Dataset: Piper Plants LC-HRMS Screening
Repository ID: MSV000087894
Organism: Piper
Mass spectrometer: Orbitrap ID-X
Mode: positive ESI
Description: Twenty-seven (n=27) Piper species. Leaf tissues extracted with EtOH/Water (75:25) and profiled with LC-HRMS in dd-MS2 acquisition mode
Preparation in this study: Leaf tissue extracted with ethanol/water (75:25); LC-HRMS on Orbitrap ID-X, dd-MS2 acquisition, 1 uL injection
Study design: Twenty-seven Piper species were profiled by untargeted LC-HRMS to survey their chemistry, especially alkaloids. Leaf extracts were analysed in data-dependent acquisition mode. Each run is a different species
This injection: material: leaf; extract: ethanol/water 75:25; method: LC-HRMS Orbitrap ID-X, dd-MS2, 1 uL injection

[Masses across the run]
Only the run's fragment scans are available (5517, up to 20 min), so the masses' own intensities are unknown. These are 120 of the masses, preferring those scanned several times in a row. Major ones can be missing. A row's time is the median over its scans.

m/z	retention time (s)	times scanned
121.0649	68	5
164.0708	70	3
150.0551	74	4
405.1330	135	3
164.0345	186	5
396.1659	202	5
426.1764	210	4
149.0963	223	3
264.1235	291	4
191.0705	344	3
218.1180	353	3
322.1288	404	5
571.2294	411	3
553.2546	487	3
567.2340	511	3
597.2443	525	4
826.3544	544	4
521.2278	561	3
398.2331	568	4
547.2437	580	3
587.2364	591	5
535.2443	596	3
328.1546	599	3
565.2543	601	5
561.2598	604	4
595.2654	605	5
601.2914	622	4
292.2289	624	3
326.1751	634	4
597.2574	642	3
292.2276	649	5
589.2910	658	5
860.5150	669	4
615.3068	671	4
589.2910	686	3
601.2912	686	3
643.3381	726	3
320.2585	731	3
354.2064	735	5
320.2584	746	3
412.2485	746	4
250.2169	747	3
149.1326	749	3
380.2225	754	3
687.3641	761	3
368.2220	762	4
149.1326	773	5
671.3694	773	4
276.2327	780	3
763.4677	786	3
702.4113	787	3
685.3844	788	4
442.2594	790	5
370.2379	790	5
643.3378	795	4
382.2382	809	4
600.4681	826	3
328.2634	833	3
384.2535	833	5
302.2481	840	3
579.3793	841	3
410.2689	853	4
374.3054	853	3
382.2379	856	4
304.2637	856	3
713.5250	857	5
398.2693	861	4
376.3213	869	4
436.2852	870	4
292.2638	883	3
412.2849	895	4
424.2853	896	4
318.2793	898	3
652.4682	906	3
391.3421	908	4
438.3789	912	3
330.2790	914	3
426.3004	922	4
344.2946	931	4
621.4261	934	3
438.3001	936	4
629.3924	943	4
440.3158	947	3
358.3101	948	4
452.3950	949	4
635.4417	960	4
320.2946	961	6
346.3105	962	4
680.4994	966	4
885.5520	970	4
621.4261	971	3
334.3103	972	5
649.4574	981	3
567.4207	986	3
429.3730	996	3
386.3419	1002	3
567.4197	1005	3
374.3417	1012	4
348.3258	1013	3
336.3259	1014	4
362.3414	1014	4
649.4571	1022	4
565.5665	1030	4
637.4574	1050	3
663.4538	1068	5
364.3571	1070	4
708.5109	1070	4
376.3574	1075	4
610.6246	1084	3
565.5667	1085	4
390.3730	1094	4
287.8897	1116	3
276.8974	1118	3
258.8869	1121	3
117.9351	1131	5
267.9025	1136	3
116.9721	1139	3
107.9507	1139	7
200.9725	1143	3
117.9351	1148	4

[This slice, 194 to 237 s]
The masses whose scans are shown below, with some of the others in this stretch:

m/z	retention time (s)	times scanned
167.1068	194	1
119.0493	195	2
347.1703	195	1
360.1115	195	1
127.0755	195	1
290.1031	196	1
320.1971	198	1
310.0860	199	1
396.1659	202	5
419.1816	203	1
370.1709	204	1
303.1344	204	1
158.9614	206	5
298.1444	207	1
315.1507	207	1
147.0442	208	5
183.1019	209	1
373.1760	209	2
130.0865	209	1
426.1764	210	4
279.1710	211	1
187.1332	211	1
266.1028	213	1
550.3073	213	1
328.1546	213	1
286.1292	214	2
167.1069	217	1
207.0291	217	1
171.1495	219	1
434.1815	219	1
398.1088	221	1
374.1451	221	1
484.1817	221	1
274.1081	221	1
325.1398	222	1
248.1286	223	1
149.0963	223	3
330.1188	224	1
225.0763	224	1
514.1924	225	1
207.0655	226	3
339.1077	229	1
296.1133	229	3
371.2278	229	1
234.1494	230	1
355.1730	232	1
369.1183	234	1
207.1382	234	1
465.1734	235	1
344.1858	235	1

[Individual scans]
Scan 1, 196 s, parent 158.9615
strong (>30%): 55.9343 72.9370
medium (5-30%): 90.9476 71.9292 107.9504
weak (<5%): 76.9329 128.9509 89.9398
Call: Reads as salt cluster ion. Confidence 0.80.

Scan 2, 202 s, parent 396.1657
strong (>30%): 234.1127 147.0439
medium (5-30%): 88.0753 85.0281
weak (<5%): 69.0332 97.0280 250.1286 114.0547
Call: The ion is C19H26NO8+. Confidence 0.95.
Peaks: 234.1127: C13H16NO3+; 147.0439: C9H7O2+; 97.0280: C5H5O2+; 88.0753: C4H10NO+; 85.0281: C4H5O2+; 69.0332: C4H5O+

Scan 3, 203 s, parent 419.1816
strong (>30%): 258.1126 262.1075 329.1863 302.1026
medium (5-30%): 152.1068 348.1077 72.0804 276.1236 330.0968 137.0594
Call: Ion formula probably C21H27N2O7+. Confidence 0.81.
Peaks: 348.1077: C17H18NO7+ (loss of C4H9N); 330.0968: C17H16NO6+ (loss of C4H11NO); 329.1863: C19H25N2O3+ (loss of C2H2O4); 302.1026: C16H16NO5+; 276.1236: C15H18NO4+; 262.1075: C14H16NO4+; 258.1126: C15H16NO3+; 152.1068: C9H14NO+; 137.0594: C8H9O2+; 72.0804: C4H10N+

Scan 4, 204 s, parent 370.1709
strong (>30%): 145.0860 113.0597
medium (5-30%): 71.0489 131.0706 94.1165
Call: Likely formula C14H24O10 ([M+NH4]+, ion C14H28NO10+). A better scan would help confirm this. Confidence 0.89.
Peaks: 145.0860: C7H13O3+; 131.0706: C6H11O3+; 113.0597: C6H9O2+; 71.0489: C4H7O+

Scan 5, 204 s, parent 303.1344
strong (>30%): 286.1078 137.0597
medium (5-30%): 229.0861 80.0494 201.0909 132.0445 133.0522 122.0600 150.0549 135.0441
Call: The ion is C16H19N2O4+. Confidence 0.96.
Peaks: 286.1078: C16H16NO4+ (loss of NH3); 229.0861: C14H13O3+ (loss of C2H6N2O); 201.0909: C13H13O2+; 150.0549: C8H8NO2+; 137.0597: C8H9O2+; 135.0441: C8H7O2+; 133.0522: C8H7NO+•; 132.0445: C8H6NO+; 122.0600: C7H8NO+; 80.0494: C5H6N+

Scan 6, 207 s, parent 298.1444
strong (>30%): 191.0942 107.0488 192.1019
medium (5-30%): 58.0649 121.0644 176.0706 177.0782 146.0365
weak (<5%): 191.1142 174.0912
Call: Likely formula C18H20NO3 ([M]+, ion C18H20NO3+). Confidence 0.75.
Peaks: 192.1019: C11H14NO2+; 191.0942: C11H13NO2+•; 176.0706: C10H10NO2+; 121.0644: C8H9O+; 107.0488: C7H7O+; 58.0649: C3H8N+
Chance of each structure for C18H20NO3 [M]+: C[N+]1(C)C=Cc2cc(O)c(O)cc2C1Cc1ccc(O)cc1 (50%); not listed (50%)

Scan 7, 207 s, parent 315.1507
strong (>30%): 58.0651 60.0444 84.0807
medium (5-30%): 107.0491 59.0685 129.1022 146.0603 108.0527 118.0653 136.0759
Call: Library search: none. Candidate ion formulas, none certain: C21H19N2O+ 0.20; C18H20FN2O2+ 0.10. Small ions: 136.0759 C8H10NO+, 129.1022 C6H13N2O+, 118.0653 C8H8N+, 107.0491 C7H7O+, 84.0807 C5H10N+, 60.0444 C2H6NO+, 58.0651 C3H8N+. Often a marker: 84.0807 (lysine or pipecolate immonium); isomers are possible.

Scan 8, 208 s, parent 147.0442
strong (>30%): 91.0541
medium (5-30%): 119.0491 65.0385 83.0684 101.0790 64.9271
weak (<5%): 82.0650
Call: The ion is C9H7O2+. Possibly formed in the source. Confidence 1.00.
Peaks: 119.0491: C8H7O+ (loss of CO); 91.0541: C7H7+ (loss of C2O2); 65.0385: C5H5+ (loss of C4H2O2)

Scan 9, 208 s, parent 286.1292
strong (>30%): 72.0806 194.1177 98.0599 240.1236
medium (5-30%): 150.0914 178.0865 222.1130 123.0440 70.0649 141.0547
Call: The ion is C13H20NO6+. Confidence 0.96.
Peaks: 240.1236: C12H18NO4+ (loss of CH2O2); 222.1130: C12H16NO3+ (loss of CH2O2 + H2O); 194.1177: C11H16NO2+ (loss of C2H4O4); 178.0865: C10H12NO2+; 150.0914: C9H12NO+; 141.0547: C7H9O3+; 123.0440: C7H7O2+; 98.0599: C5H8NO+; 72.0806: C4H10N+; 70.0649: C4H8N+

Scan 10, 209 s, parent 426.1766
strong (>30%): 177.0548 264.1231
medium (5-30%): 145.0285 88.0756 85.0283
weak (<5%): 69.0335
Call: The ion is C20H28NO9+. Confidence 0.97.
Peaks: 264.1231: C14H18NO4+; 177.0548: C10H9O3+; 145.0285: C9H5O2+; 88.0756: C4H10NO+; 85.0283: C4H5O2+

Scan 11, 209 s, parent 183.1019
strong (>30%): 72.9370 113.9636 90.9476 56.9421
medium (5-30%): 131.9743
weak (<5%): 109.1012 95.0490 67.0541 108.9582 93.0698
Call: Likely formula C10H14O3 ([M+H]+, ion C10H15O3+). Some main peaks are unassigned, so the spectrum may be mixed.

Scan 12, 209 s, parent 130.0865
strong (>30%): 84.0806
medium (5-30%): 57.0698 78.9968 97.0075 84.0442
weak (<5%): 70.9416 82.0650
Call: Likely formula C6H11NO2 ([M+H]+, ion C6H12NO2+). Confidence 0.93. Likely class: Carboxylic acids and derivatives.
Peaks: 84.0806: C5H10N+ (loss of CH2O2); 84.0442: C4H6NO+ (loss of C2H6O); 57.0698: C4H9+ (loss of C2H3NO2)
Chance of each structure for C6H11NO2 [M+H]+: Pipecolic acid, O=C(O)C1CCCCN1 (23%); N-Methyl-L-proline, CN1CCCC1C(=O)O (4%); not listed (73%)

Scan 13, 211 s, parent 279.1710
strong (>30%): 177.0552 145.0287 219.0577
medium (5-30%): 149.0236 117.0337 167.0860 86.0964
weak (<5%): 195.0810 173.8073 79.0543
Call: Likely Feruloylcadaverine, COc1cc(C=CC(=O)NCCCCCN)ccc1O (C15H22N2O3, [M+H]+). Confidence 0.71. Likely class: Cinnamic acids and derivatives.
Peaks: 177.0552: C10H9O3+ feruloyl acylium; 167.0860: C13H11+; 149.0236: C8H5O3+; 145.0287: C9H5O2+; 117.0337: C8H5O+; 86.0964: C5H12N+ from *CCCCCN
Chance of each structure for C15H22N2O3 [M+H]+: Feruloylcadaverine, COc1cc(C=CC(=O)NCCCCCN)ccc1O (71%); not listed (29%)

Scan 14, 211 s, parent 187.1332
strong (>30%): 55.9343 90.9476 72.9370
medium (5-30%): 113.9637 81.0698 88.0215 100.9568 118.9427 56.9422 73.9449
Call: Ion formula probably C10H19O3+. Some main peaks are unassigned, so the spectrum may be mixed.

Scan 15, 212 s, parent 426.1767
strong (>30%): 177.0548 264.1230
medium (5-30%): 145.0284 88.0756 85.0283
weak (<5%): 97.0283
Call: Likely formula C20H27NO9 ([M+H]+, ion C20H28NO9+). Confidence 0.84.
Peaks: 264.1230: C14H18NO4+; 177.0548: C10H9O3+; 145.0284: C9H5O2+; 88.0756: C4H10NO+; 85.0283: C4H5O2+

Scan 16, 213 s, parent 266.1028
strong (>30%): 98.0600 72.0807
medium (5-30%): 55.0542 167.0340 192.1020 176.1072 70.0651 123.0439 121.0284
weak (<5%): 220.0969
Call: Likely formula C13H15NO5 ([M+H]+, ion C13H16NO5+). Confidence 0.96.
Peaks: 192.1020: C11H14NO2+ (loss of C2H2O3); 176.1072: C11H14NO+ (loss of C2H2O4); 167.0340: C8H7O4+ (loss of C5H9NO); 123.0439: C7H7O2+; 121.0284: C7H5O2+; 98.0600: C5H8NO+; 72.0807: C4H10N+; 70.0651: C4H8N+; 55.0542: C4H7+

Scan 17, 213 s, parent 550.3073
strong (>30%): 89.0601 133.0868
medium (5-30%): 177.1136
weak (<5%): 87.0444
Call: Likely formula C22H44O14 ([M+NH4]+, ion C22H48NO14+). Confidence 0.98. Likely class: Organooxygen compounds.
Peaks: 133.0868: C6H13O3+; 89.0601: C4H9O2+; 87.0444: C4H7O2+
Chance of each structure for C22H44O14 [M+NH4]+: OCCOCCOCCOCCOCCOCCOCCOCCOC1OC(CO)C(O)C(O)C1O (in silico) (20%); not listed (80%)

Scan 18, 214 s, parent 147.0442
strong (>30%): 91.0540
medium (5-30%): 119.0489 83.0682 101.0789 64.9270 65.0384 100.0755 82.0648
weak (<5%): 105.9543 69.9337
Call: The ion is C9H7O2+. Confidence 1.00.
Peaks: 119.0489: C8H7O+ (loss of CO); 91.0540: C7H7+ (loss of C2O2); 65.0384: C5H5+ (loss of C4H2O2)

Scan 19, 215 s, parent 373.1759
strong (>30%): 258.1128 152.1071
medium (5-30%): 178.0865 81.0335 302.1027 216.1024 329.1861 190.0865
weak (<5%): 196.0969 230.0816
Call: Likely formula C20H24N2O5 ([M+H]+, ion C20H25N2O5+). Confidence 0.73.
Peaks: 329.1861: C19H25N2O3+ (loss of CO2); 302.1027: C16H16NO5+ (loss of C4H9N); 258.1128: C15H16NO3+; 216.1024: C13H14NO2+; 190.0865: C11H12NO2+; 178.0865: C10H12NO2+; 152.1071: C9H14NO+; 81.0335: C5H5O+

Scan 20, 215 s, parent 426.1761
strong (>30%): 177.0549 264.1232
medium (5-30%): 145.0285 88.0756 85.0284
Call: The ion is C20H28NO9+. Confidence 0.97.
Peaks: 264.1232: C14H18NO4+; 177.0549: C10H9O3+; 145.0285: C9H5O2+; 88.0756: C4H10NO+; 85.0284: C4H5O2+

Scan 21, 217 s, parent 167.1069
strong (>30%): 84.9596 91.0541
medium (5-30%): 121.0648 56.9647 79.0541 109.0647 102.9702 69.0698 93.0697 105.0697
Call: The ion is C10H15O2+. Some main peaks are unassigned, so the spectrum may be mixed.

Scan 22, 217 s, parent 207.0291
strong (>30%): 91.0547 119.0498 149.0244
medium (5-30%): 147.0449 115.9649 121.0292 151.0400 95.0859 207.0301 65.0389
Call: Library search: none. Formula: undetermined. Losses from the precursor: C3H2O3 to 121.0292, C3H9NO2 to 115.9649. Small ions: 65.0389 C5H5+.

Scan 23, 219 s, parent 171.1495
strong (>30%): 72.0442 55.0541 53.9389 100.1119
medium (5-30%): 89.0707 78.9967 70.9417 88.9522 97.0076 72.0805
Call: Likely formula C9H18N2O ([M+H]+, ion C9H19N2O+). Confidence 0.98.
Peaks: 100.1119: C6H14N+ (loss of C3H5NO); 89.0707: C3H9N2O+ (loss of C6H10); 72.0805: C4H10N+ (loss of C5H9NO); 72.0442: C3H6NO+ (loss of C6H13N); 55.0541: C4H7+
Chance of each structure for C9H18N2O [M+H]+: 3-Cyclohexyl-1,1-dimethylurea, CN(C)C(=O)NC1CCCCC1 (25%); not listed (75%)

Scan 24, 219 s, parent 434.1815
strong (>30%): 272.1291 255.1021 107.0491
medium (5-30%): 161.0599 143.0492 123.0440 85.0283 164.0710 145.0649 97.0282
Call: The ion is C22H28NO8+. Confidence 1.00. Likely class: Isoquinolines and derivatives.
Peaks: 255.1021: C16H15O3+; 164.0710: C9H10NO2+; 161.0599: C10H9O2+; 145.0649: C10H9O+; 143.0492: C10H7O+; 123.0440: C7H7O2+; 107.0491: C7H7O+; 97.0282: C5H5O2+; 85.0283: C4H5O2+

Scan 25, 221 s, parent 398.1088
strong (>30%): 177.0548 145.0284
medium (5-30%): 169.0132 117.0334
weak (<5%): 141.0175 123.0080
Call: Likely formula C17H16O10 ([M+NH4]+, ion C17H20NO10+). Confidence 0.89.
Peaks: 177.0548: C10H9O3+; 169.0132: C7H5O5+; 145.0284: C9H5O2+; 141.0175: C6H5O4+; 117.0334: C8H5O+
Chance of each structure for C17H16O10 [M+NH4]+: COc1cc(C=CC(=O)OC2C(O)C=C(C(=O)O)OC2C(=O)O)ccc1O (in silico) (16%); not listed (84%)

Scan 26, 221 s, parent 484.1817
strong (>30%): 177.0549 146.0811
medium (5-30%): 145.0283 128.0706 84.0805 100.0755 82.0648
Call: The ion is C22H30NO11+. Confidence 0.99.
Peaks: 177.0549: C10H9O3+; 146.0811: C6H12NO3+; 145.0283: C9H5O2+; 128.0706: C6H10NO2+; 100.0755: C5H10NO+; 84.0805: C5H10N+; 82.0648: C5H8N+

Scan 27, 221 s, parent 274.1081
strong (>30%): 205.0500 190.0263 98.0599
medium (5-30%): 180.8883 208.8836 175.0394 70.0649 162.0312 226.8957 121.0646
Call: Likely formula C15H15NO4 ([M+H]+, ion C15H16NO4+). A better scan would help confirm this. Confidence 0.82.
Peaks: 205.0500: C11H9O4+ (loss of C4H7N); 190.0263: C10H6O4+•; 175.0394: C10H7O3+ (loss of C5H9NO); 121.0646: C8H9O+; 98.0599: C5H8NO+; 70.0649: C4H8N+
Chance of each structure for C15H15NO4 [M+H]+: 2,5-dihydroxy-N-[2-(4-hydroxyphenyl)ethyl]benzamide, O=C(NCCc1ccc(O)cc1)c1cc(O)ccc1O (19%); 3,4-dihydroxy-N-(4-hydroxyphenethyl)benzamide, O=C(NCCc1ccc(O)cc1)c1ccc(O)c(O)c1 (7%); 2,3-dihydroxy-N-[2-(4-hydroxyphenyl)ethyl]benzamide, O=C(NCCc1ccc(O)cc1)c1cccc(O)c1O (7%); not listed (67%)

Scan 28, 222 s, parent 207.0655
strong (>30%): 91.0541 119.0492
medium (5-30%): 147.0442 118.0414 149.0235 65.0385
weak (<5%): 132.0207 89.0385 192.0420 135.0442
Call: The ion is C11H11O4+. Confidence 1.00.
Peaks: 149.0235: C8H5O3+ (loss of C3H6O); 147.0442: C9H7O2+ (loss of C2H4O2); 119.0492: C8H7O+ (loss of C3H4O3); 91.0541: C7H7+; 65.0385: C5H5+

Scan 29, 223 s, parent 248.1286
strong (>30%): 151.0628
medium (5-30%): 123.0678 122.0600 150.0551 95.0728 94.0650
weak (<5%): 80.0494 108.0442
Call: Likely formula C14H17NO3 ([M+H]+, ion C14H18NO3+). Confidence 0.86.
Peaks: 151.0628: C8H9NO2+•; 150.0551: C8H8NO2+ (loss of C6H10O); 123.0678: C7H9NO+•; 122.0600: C7H8NO+; 94.0650: C6H8N+; 80.0494: C5H6N+
Chance of each structure for C14H17NO3 [M+H]+: Cc1ncc2c(c1O)C(C1CCCCC1=O)OC2 (28%); C#CCOc1c(C)ncc2c1COC(C)(C)OC2 (5%); not listed (67%)

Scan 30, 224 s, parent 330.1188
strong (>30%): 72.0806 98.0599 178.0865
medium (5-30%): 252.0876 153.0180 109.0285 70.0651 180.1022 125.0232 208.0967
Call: The ion is C14H20NO8+. Confidence 0.99.
Peaks: 208.0967: C11H14NO3+; 180.1022: C10H14NO2+; 178.0865: C10H12NO2+; 153.0180: C7H5O4+; 125.0232: C6H5O3+; 109.0285: C6H5O2+; 98.0599: C5H8NO+; 72.0806: C4H10N+; 70.0651: C4H8N+

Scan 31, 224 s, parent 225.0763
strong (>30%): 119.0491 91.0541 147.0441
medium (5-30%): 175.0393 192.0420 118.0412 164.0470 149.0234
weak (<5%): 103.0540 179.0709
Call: Likely Sinapic acid, COc1cc(C=CC(=O)O)cc(OC)c1O (C11H12O5, [M+H]+). Confidence 0.78. Likely class: Cinnamic acids and derivatives.
Peaks: 192.0420: C10H8O4+•; 179.0709: C10H11O3+ (loss of CH2O2); 175.0393: C10H7O3+; 149.0234: C8H5O3+ (loss of C3H8O2); 147.0441: C9H7O2+ coumaroyl acylium; 119.0491: C8H7O+; 103.0540: C8H7+; 91.0541: C7H7+ benzyl/tropylium
Chance of each structure for C11H12O5 [M+H]+: Sinapic acid, COc1cc(C=CC(=O)O)cc(OC)c1O (78%); 3-(3,4-dihydroxy-5-methoxyphenyl)-2-methylprop-2-enoic acid, COc1cc(C=C(C)C(=O)O)cc(O)c1O (5%); 3-(4-hydroxy-2,5-dimethoxyphenyl)prop-2-enoic acid, COc1cc(C=CC(=O)O)c(OC)cc1O (4%); not listed (13%)

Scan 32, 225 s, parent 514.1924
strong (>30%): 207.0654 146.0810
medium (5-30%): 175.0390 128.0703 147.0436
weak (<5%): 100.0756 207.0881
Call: The ion is C23H32NO12+. Confidence 0.99. Likely class: Cinnamic acids and derivatives.
Peaks: 207.0654: C11H11O4+; 175.0390: C10H7O3+; 147.0436: C9H7O2+; 146.0810: C6H12NO3+; 128.0703: C6H10NO2+

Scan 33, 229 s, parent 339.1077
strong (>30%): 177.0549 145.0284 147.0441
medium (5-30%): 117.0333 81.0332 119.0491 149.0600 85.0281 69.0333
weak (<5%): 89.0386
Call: The ion is C16H19O8+. Confidence 1.00.
Peaks: 177.0549: C10H9O3+; 149.0600: C9H9O2+; 147.0441: C9H7O2+; 145.0284: C9H5O2+; 119.0491: C8H7O+; 117.0333: C8H5O+; 89.0386: C7H5+; 85.0281: C4H5O2+; 81.0332: C5H5O+; 69.0333: C4H5O+

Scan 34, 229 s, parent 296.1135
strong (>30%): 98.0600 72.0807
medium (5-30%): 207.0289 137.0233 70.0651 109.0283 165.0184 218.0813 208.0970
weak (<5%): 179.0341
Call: Likely formula C14H17NO6 ([M+H]+, ion C14H18NO6+). Confidence 0.87.
Peaks: 218.0813: C12H12NO3+ (loss of C2H6O3); 208.0970: C11H14NO3+ (loss of C3H4O3); 207.0289: C10H7O5+ (loss of C4H11NO); 179.0341: C9H7O4+; 165.0184: C8H5O4+; 137.0233: C7H5O3+; 109.0283: C6H5O2+; 98.0600: C5H8NO+; 72.0807: C4H10N+; 70.0651: C4H8N+

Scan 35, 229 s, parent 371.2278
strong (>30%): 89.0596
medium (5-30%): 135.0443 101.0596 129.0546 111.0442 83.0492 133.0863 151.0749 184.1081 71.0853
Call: Likely Octaethylene glycol, OCCOCCOCCOCCOCCOCCOCCOCCO (C16H34O9, [M+H]+). Confidence 0.74.
Peaks: 151.0749: C9H11O2+; 135.0443: C8H7O2+; 133.0863: C6H13O3+ from *CCOCCOCCO; 129.0546: C6H9O3+; 111.0442: C6H7O2+; 101.0596: C5H9O2+; 89.0596: C4H9O2+ from *CCOCCO; 83.0492: C5H7O+; 71.0853: C5H11+
Chance of each structure for C16H34O9 [M+H]+: Octaethylene glycol, OCCOCCOCCOCCOCCOCCOCCOCCO (74%); not listed (26%)

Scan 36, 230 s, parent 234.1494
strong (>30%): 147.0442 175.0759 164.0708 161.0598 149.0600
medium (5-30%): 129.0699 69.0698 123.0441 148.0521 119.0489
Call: The ion is C14H20NO2+. Confidence 1.00.
Peaks: 175.0759: C11H11O2+ (loss of C3H9N); 164.0708: C9H10NO2+ (loss of C5H10); 161.0598: C10H9O2+ (loss of C4H11N); 149.0600: C9H9O2+ (loss of C5H11N); 148.0521: C9H8O2+•; 147.0442: C9H7O2+ (loss of C5H13N); 129.0699: C10H9+; 123.0441: C7H7O2+; 119.0489: C8H7O+; 69.0698: C5H9+

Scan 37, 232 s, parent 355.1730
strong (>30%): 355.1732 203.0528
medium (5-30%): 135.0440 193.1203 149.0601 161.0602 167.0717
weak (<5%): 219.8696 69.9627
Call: Ion formula probably C16H28NaO7+. Confidence 0.81.
Peaks: 355.1732: C16H28NaO7+ (precursor); 203.0528: C6H12NaO6+; 193.1203: C10H18NaO2+; 161.0602: C10H9O2+; 149.0601: C9H9O2+; 135.0440: C8H7O2+
Chance of each structure for C16H28O7 [M+Na]+: CC(C)C1(OC2OC(CO)C(O)C(O)C2O)CC=C(CO)CC1 (20%); 6Z-8-Hydroxygeraniol 8-O-glucoside, CC(=CCCC(C)=CCOC1OC(CO)C(O)C(O)C1O)CO (4%); not listed (76%)

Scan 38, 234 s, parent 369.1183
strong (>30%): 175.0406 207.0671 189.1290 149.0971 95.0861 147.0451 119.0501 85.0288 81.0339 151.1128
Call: The ion is C17H21O9+. A better scan would help confirm this.

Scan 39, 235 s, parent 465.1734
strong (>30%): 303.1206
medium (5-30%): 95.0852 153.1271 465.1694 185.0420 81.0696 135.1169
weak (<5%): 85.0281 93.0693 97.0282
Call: Likely formula C21H30O10 ([M+Na]+, ion C21H30NaO10+). Confidence 0.81.
Peaks: 465.1694: C21H30NaO10+ (precursor); 303.1206: C15H20NaO5+; 185.0420: C6H10NaO5+; 153.1271: C10H17O+; 135.1169: C10H15+; 95.0852: C7H11+; 93.0693: C7H9+; 85.0281: C4H5O2+; 81.0696: C6H9+

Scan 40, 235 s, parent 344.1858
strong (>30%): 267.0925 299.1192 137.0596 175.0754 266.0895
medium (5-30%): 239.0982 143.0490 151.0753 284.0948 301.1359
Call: The ion is C20H26NO4+. Some main peaks are unassigned, so the spectrum may be mixed.

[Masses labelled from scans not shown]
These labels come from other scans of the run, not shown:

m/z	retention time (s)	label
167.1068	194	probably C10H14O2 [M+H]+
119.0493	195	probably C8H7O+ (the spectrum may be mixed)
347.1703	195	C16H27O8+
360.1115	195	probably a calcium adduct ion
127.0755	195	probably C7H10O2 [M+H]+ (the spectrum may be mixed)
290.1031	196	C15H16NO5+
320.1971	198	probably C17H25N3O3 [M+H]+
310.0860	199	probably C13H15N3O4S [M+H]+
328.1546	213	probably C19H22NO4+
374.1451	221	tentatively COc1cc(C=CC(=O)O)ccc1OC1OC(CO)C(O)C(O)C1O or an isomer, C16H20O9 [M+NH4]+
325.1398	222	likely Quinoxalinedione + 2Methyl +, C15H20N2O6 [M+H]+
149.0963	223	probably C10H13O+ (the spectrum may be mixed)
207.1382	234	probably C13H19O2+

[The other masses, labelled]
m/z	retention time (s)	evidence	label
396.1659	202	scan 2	C19H26NO8+
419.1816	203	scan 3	tentatively C21H27N2O7+
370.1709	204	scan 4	probably C14H24O10 [M+NH4]+
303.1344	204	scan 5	C16H19N2O4+
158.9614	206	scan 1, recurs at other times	probably a salt cluster ion (perhaps background, or a peak's tail)
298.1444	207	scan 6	probably C18H20NO3 [M]+
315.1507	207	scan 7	unknown
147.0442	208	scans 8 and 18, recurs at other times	C9H7O2+ (perhaps background, or a peak's tail)
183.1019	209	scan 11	probably C10H14O3 [M+H]+ (the spectrum may be mixed)
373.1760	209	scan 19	probably C20H24N2O5 [M+H]+
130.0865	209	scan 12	probably C6H11NO2 [M+H]+
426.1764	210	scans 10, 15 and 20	probably C20H27NO9 [M+H]+
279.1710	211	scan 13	likely Feruloylcadaverine, C15H22N2O3 [M+H]+
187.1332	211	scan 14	tentatively C10H19O3+ (the spectrum may be mixed)
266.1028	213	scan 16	probably C13H15NO5 [M+H]+
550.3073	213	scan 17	probably C22H44O14 [M+NH4]+
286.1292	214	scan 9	C13H20NO6+
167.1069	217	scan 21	probably C10H15O2+ (the spectrum may be mixed)
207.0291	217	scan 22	unknown
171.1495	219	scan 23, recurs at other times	probably C9H18N2O [M+H]+ (perhaps background, or a peak's tail)
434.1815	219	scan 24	C22H28NO8+
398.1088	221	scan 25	probably C17H16O10 [M+NH4]+
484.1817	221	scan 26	C22H30NO11+
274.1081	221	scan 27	probably C15H15NO4 [M+H]+
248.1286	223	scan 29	probably C14H17NO3 [M+H]+
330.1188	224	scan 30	C14H20NO8+
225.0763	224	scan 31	likely Sinapic acid, C11H12O5 [M+H]+
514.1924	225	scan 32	C23H32NO12+
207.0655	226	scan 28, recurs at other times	C11H11O4+ (perhaps background, or a peak's tail)
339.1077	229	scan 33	C16H19O8+
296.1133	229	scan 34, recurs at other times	probably C14H17NO6 [M+H]+ (perhaps background, or a peak's tail)
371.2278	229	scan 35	likely Octaethylene glycol, C16H34O9 [M+H]+, usually a lab contaminant
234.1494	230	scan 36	C14H20NO2+
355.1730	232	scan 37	tentatively C16H28NaO7+
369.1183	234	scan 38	probably C17H21O9+
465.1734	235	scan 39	probably C21H30O10 [M+Na]+
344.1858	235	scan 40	probably C20H26NO4+ (the spectrum may be mixed)